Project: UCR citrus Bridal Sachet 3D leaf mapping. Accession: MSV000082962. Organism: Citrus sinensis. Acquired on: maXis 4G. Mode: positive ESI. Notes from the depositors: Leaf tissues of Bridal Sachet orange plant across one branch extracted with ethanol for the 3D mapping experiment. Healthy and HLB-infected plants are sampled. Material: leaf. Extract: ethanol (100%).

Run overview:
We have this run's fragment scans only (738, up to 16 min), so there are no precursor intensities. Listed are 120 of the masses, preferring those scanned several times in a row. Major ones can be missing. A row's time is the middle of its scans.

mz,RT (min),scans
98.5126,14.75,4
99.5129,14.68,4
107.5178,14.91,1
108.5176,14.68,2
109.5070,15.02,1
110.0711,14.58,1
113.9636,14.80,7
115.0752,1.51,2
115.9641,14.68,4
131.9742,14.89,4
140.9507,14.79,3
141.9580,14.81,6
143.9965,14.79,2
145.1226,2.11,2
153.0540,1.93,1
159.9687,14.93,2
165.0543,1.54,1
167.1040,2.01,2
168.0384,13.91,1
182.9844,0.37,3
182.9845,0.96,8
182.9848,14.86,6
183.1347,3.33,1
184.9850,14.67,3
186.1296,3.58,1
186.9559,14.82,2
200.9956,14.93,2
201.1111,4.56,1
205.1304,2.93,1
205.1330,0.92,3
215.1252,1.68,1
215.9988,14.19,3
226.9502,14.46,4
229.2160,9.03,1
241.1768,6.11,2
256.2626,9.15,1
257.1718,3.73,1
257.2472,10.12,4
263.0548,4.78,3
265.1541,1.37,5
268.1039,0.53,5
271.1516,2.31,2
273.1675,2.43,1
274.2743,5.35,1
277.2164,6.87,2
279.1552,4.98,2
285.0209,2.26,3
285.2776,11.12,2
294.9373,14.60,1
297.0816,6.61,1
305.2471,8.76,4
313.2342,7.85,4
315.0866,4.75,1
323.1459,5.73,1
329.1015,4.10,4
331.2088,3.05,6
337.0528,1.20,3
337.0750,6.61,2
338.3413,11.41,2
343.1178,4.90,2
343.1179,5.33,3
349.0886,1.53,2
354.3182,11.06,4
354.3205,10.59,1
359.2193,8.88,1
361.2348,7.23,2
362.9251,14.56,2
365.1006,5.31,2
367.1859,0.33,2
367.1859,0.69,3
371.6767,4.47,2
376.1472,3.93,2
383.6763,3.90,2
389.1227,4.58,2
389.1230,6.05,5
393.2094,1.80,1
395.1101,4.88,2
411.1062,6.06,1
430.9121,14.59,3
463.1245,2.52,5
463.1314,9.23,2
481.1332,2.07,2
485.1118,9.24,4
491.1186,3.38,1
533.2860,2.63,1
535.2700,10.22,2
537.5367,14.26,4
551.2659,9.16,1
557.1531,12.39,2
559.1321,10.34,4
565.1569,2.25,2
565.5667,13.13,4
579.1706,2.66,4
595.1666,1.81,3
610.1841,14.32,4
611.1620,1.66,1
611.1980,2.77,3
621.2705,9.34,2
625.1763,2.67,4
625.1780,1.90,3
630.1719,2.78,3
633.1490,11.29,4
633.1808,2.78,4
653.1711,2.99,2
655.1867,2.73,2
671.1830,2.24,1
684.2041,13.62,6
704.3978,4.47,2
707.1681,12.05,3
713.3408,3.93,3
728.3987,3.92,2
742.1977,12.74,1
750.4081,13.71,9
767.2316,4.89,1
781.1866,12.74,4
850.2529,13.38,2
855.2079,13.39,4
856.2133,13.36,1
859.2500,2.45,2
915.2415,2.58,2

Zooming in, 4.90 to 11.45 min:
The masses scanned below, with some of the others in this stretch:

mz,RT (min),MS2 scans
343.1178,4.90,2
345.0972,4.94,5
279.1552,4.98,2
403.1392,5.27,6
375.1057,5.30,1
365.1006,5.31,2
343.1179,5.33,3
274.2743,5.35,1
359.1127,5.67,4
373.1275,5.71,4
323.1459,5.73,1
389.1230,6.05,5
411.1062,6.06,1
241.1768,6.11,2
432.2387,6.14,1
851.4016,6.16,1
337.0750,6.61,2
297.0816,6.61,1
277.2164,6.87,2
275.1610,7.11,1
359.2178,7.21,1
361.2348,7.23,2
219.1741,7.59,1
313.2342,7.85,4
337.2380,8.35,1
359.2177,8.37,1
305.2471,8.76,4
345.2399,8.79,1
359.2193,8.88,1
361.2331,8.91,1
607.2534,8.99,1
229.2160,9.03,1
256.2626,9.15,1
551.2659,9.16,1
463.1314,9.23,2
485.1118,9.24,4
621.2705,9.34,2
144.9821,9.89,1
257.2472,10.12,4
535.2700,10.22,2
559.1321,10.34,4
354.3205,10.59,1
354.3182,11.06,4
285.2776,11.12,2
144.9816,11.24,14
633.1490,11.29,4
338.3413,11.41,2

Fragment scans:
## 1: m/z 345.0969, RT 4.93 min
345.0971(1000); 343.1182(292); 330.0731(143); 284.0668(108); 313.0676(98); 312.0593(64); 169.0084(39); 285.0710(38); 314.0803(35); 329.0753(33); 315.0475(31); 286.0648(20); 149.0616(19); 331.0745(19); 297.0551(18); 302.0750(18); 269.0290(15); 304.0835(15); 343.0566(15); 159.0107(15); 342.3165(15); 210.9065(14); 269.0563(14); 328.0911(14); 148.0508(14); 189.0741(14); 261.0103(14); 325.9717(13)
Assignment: Ion C18H17O7+, likely [M+H]+ of C18H16O7; structure open. A better scan would help confirm this.

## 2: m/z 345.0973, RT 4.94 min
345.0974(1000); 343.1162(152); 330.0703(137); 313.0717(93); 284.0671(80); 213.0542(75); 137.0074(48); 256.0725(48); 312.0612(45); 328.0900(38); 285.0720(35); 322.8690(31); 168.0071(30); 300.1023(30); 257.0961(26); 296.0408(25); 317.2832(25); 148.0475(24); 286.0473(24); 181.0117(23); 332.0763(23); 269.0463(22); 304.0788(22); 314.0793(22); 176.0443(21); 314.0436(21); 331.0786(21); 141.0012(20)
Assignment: Assigned product ions: 313.0717 C17H13O6+, 213.0542 C13H9O3+. Ion C18H17O7+, likely [M+H]+ of C18H16O7; structure open.
Possible structures (probability): Hirsutidin, COc1cc(O)c2cc(O)c(-c3cc(OC)c(O)c(OC)c3)[o+]c2c1 as [M]+: 7%; 7-hydroxy-3-(2-hydroxy-3,4,5-trimethoxyphenyl)chromen-4-one, COc1cc(-c2coc3cc(O)ccc3c2=O)c(O)c(OC)c1OC as [M+H]+: 4%; none of these: 89%

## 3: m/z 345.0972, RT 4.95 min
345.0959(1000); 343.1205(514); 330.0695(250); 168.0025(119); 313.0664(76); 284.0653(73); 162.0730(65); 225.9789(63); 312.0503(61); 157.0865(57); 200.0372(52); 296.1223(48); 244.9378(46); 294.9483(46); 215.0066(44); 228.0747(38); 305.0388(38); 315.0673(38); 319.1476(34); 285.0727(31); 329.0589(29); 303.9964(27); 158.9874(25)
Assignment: Fragments: 313.0664 C17H13O6+, 285.0727 C16H13O5+. Ion C18H17O7+, likely [M+H]+ of C18H16O7; structure open.

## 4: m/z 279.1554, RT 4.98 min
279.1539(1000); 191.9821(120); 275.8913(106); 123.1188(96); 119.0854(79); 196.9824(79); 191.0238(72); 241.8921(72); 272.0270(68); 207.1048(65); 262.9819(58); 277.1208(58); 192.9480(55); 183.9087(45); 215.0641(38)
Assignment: Tentative composition C14H24NaO4+. Another ion of the same compound would help confirm this.

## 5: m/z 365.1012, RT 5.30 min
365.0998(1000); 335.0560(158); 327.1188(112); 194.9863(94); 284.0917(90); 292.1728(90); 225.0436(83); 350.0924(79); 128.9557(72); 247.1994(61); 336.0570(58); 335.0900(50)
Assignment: Ion formula C19H18NaO6+; adduct and structure open. A better scan would help confirm this.

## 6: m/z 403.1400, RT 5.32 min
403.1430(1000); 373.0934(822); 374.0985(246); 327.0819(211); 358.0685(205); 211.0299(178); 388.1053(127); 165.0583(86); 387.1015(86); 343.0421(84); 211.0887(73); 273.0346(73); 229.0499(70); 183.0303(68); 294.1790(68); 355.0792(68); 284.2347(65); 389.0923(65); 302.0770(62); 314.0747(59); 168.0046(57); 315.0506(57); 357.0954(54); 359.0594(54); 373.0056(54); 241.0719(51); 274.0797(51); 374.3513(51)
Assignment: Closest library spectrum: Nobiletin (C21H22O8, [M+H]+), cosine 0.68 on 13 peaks; too weak to name it. No formula scored well.

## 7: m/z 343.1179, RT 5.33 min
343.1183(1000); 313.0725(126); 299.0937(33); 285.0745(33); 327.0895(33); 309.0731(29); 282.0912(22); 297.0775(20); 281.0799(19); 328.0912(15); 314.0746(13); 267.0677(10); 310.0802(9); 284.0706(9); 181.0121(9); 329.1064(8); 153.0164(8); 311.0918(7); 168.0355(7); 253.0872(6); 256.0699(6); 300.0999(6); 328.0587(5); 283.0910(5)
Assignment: Peaks explained: 313.0725 C17H13O6+, 309.0731 C18H13O5+, 285.0745 C16H13O5+. C19H18O6, seen as [M+H]+. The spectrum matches Scutellarein tetramethyl ether, COc1ccc(-c2cc(=O)c3c(OC)c(OC)c(OC)cc3o2)cc1 (MSI level 2). Class: Phenylpropanoids and polyketides > Flavonoids.

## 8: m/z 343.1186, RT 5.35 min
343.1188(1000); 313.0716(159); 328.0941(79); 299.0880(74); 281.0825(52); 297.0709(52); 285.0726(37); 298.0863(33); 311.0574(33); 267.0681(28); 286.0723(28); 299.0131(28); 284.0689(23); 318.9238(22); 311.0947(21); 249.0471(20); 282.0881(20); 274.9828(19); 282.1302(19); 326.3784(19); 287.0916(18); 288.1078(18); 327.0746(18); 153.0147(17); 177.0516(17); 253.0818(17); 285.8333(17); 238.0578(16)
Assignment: Assigned ions: 313.0716 C17H13O6+, 299.0880 C17H15O5+, 285.0726 C16H13O5+, 281.0825 C17H13O4+. Ion C19H19O6+, likely [M+H]+ of C19H18O6; structure open.

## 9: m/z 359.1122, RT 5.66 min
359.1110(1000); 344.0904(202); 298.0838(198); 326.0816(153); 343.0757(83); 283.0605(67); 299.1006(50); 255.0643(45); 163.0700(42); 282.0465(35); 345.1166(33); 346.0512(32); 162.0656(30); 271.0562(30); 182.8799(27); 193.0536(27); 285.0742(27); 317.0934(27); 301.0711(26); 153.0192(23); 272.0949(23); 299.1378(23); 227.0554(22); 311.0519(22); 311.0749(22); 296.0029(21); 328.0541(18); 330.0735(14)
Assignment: Fragments: 283.0605 C16H11O5+, 255.0643 C15H11O4+. Ion C19H19O7+, likely [M+H]+ of C19H18O7; structure open. Class: Flavonoids.
Possible structures for C19H18O7 [M+H]+ (probability): COc1cc(OC)c2c(=O)c(O)c(-c3ccc(OC)c(OC)c3)oc2c1: 13%; COc1cc(OC)cc(-c2cc(=O)c3c(O)c(OC)c(OC)cc3o2)c1 (in silico): 3%; none of these: 84%

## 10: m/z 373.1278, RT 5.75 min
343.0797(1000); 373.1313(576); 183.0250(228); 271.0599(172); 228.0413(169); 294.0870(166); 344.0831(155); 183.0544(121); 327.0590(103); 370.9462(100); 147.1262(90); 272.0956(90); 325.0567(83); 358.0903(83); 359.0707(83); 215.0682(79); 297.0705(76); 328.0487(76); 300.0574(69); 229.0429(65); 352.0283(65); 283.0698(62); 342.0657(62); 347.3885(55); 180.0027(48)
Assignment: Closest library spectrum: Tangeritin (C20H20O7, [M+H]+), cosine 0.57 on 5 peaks; too weak to name it. No formula scored well.

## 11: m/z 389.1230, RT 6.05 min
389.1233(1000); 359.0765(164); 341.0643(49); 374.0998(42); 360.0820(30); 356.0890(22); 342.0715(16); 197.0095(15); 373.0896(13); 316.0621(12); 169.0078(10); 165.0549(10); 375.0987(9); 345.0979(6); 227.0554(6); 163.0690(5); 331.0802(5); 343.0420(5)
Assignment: Peaks explained: 373.0896 C19H17O8+, 359.0765 C18H15O8+, 345.0979 C18H17O7+, 341.0643 C18H13O7+, 227.0554 C10H11O6+, 165.0549 C9H9O3+. Level 3: C20H20O8 | [M+H]+ | 5-Demethylnobiletin or isomer | COc1ccc(-c2cc(=O)c3c(O)c(OC)c(OC)c(OC)c3o2)cc1OC. Belongs to Phenylpropanoids and polyketides / Flavonoids.

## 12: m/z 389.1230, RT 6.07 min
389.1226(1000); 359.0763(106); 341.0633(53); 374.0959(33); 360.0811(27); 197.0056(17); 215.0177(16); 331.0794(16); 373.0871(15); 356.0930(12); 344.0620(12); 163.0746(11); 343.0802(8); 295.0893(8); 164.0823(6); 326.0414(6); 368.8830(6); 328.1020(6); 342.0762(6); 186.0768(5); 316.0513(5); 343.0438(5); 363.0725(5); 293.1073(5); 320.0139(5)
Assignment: Tentative: 5-Demethylnobiletin (C20H20O8, [M+H]+), COc1ccc(-c2cc(=O)c3c(O)c(OC)c(OC)c(OC)c3o2)cc1OC, or a close isomer. Class: Phenylpropanoids and polyketides > Flavonoids.

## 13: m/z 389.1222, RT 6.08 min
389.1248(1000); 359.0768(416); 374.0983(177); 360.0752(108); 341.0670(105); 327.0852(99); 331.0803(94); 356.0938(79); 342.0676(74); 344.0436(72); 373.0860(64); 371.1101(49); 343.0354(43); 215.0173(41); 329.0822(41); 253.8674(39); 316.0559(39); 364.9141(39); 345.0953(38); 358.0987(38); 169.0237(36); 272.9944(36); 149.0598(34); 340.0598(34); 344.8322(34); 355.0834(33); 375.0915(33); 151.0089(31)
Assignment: Assigned ions: 359.0768 C18H15O8+, 341.0670 C18H13O7+. Ion C20H21O8+, likely [M+H]+ of C20H20O8; structure open. Class: Flavonoids.
Possible structures for C20H20O8 [M+H]+ (probability): 5-Demethylnobiletin, COc1ccc(-c2cc(=O)c3c(O)c(OC)c(OC)c(OC)c3o2)cc1OC: 11%; none of these: 89%

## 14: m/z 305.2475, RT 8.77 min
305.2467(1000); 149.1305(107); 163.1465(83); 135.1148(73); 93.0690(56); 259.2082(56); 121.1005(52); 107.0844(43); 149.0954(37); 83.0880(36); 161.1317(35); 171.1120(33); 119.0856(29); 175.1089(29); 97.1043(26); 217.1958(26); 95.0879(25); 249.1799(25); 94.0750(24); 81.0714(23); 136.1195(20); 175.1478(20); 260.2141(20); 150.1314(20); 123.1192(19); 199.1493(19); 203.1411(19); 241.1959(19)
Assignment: Peaks explained: 163.1465 C12H19+, 149.1305 C11H17+, 135.1148 C10H15+, 93.0690 C7H9+. Ion formula C20H33O2+; adduct and structure open.

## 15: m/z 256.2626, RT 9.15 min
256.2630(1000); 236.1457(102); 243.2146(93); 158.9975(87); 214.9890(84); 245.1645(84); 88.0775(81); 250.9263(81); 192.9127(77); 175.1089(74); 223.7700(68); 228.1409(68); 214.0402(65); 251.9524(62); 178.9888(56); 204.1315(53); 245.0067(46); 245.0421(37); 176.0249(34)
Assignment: Tentative composition C16H34NO+. A better scan would help confirm this.

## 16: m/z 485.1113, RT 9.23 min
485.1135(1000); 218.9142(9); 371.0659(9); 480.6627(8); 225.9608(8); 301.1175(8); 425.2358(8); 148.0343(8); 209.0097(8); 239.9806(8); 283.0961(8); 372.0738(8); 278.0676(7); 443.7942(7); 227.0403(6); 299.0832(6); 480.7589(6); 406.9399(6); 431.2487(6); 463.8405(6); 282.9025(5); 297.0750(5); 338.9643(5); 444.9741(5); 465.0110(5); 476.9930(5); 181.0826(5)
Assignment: Ion formula C23H21F3N2NaO3S+; adduct and structure open. Another ion of the same compound would help confirm this.

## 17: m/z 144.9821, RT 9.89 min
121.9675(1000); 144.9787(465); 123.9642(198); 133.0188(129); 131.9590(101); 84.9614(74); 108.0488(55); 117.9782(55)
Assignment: Likely inorganic or metal-containing ion.

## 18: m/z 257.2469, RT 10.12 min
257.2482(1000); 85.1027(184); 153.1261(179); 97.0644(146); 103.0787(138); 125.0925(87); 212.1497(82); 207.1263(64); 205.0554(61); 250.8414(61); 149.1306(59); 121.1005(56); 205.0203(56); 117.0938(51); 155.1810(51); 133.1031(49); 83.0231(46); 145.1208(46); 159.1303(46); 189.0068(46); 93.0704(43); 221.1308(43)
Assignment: Ion formula C16H33O2+; adduct and structure open. A better scan would help confirm this.

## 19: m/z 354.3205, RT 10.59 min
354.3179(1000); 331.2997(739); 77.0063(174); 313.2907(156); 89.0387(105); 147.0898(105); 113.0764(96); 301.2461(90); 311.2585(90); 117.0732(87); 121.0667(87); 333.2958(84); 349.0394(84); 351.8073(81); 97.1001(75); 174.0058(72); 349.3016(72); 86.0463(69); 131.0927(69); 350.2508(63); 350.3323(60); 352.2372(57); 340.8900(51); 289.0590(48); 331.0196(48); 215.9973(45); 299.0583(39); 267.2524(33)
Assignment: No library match. No formula scored well.

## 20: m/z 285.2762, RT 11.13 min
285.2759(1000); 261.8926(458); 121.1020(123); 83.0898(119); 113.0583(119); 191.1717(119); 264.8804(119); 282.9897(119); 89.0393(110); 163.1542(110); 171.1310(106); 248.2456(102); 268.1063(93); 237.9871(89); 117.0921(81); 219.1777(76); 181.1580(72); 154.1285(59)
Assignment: Tentative composition C18H37O2+. A better scan would help confirm this.

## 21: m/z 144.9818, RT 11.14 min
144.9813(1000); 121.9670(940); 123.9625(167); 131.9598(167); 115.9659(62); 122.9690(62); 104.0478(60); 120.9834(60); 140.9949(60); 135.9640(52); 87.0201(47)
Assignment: Likely inorganic or metal-containing ion.

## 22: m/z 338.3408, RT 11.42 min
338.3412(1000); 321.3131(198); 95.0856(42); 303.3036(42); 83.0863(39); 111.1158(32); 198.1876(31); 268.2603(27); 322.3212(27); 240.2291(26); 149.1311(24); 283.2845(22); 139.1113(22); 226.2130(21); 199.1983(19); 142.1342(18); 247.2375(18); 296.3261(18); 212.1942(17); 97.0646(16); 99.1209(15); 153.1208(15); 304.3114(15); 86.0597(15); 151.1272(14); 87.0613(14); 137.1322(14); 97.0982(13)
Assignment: Assigned product ions: 321.3131 C22H41O+, 303.3036 C22H39+, 95.0856 C7H11+, 83.0863 C6H11+. Tentatively the lipid FA 22:1 amide (C22H43NO, [M+H]+).

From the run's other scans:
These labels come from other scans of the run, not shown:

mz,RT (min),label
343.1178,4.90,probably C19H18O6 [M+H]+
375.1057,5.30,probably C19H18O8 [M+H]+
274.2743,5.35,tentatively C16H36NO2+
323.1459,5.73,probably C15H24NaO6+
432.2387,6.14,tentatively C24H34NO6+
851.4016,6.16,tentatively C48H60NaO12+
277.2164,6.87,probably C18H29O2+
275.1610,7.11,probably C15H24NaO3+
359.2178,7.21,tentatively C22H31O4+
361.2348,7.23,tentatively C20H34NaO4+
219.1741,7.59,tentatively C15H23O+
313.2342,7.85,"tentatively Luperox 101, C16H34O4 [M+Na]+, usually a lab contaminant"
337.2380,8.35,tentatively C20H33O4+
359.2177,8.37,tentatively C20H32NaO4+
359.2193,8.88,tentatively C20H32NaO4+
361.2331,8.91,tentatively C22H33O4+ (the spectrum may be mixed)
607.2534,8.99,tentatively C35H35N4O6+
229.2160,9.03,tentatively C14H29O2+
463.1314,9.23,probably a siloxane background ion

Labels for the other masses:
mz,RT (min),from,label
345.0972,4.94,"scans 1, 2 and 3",probably C18H16O7 [M+H]+
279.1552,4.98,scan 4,tentatively C14H24NaO4+
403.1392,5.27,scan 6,not assigned
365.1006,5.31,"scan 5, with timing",probably [M+Na]+ of the molecule that gives 343.1179 (putatively Scutellarein tetramethyl ether)
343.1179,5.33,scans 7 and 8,"putatively Scutellarein tetramethyl ether, C19H18O6 [M+H]+"
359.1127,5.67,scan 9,probably C19H18O7 [M+H]+
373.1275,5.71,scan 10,not assigned
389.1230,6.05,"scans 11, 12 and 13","tentatively 5-Demethylnobiletin or an isomer, C20H20O8 [M+H]+"
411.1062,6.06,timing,probably [M+Na]+ of the molecule that gives 389.1230 (tentatively 5-Demethylnobiletin or an isomer)
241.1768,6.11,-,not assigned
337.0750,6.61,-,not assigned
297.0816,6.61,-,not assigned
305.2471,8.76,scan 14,C20H33O2+
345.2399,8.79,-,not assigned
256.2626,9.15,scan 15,tentatively C16H34NO+
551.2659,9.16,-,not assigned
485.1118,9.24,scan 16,probably C23H21F3N2NaO3S+
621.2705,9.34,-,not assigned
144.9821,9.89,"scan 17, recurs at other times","probably an inorganic or metal-containing ion (perhaps background, or a peak's tail)"
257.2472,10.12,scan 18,probably C16H33O2+
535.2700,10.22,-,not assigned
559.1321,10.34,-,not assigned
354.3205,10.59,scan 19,not assigned
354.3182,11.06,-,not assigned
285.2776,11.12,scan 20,tentatively C18H37O2+
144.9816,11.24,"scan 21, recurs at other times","probably an inorganic or metal-containing ion (perhaps background, or a peak's tail)"
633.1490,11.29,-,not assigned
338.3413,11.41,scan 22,"tentatively FA 22:1 amide, C22H43NO [M+H]+, usually a lab contaminant"

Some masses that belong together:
- At 5.33 min, 2 masses probably come from one molecule, putatively Scutellarein tetramethyl ether (C19H18O6): 343.1179 [M+H]+ and 365.1006 [M+Na]+.
- At 6.05 min, 2 masses probably come from one molecule, tentatively 5-Demethylnobiletin or an isomer (C20H20O8): 389.1230 [M+H]+ and 411.1062 [M+Na]+.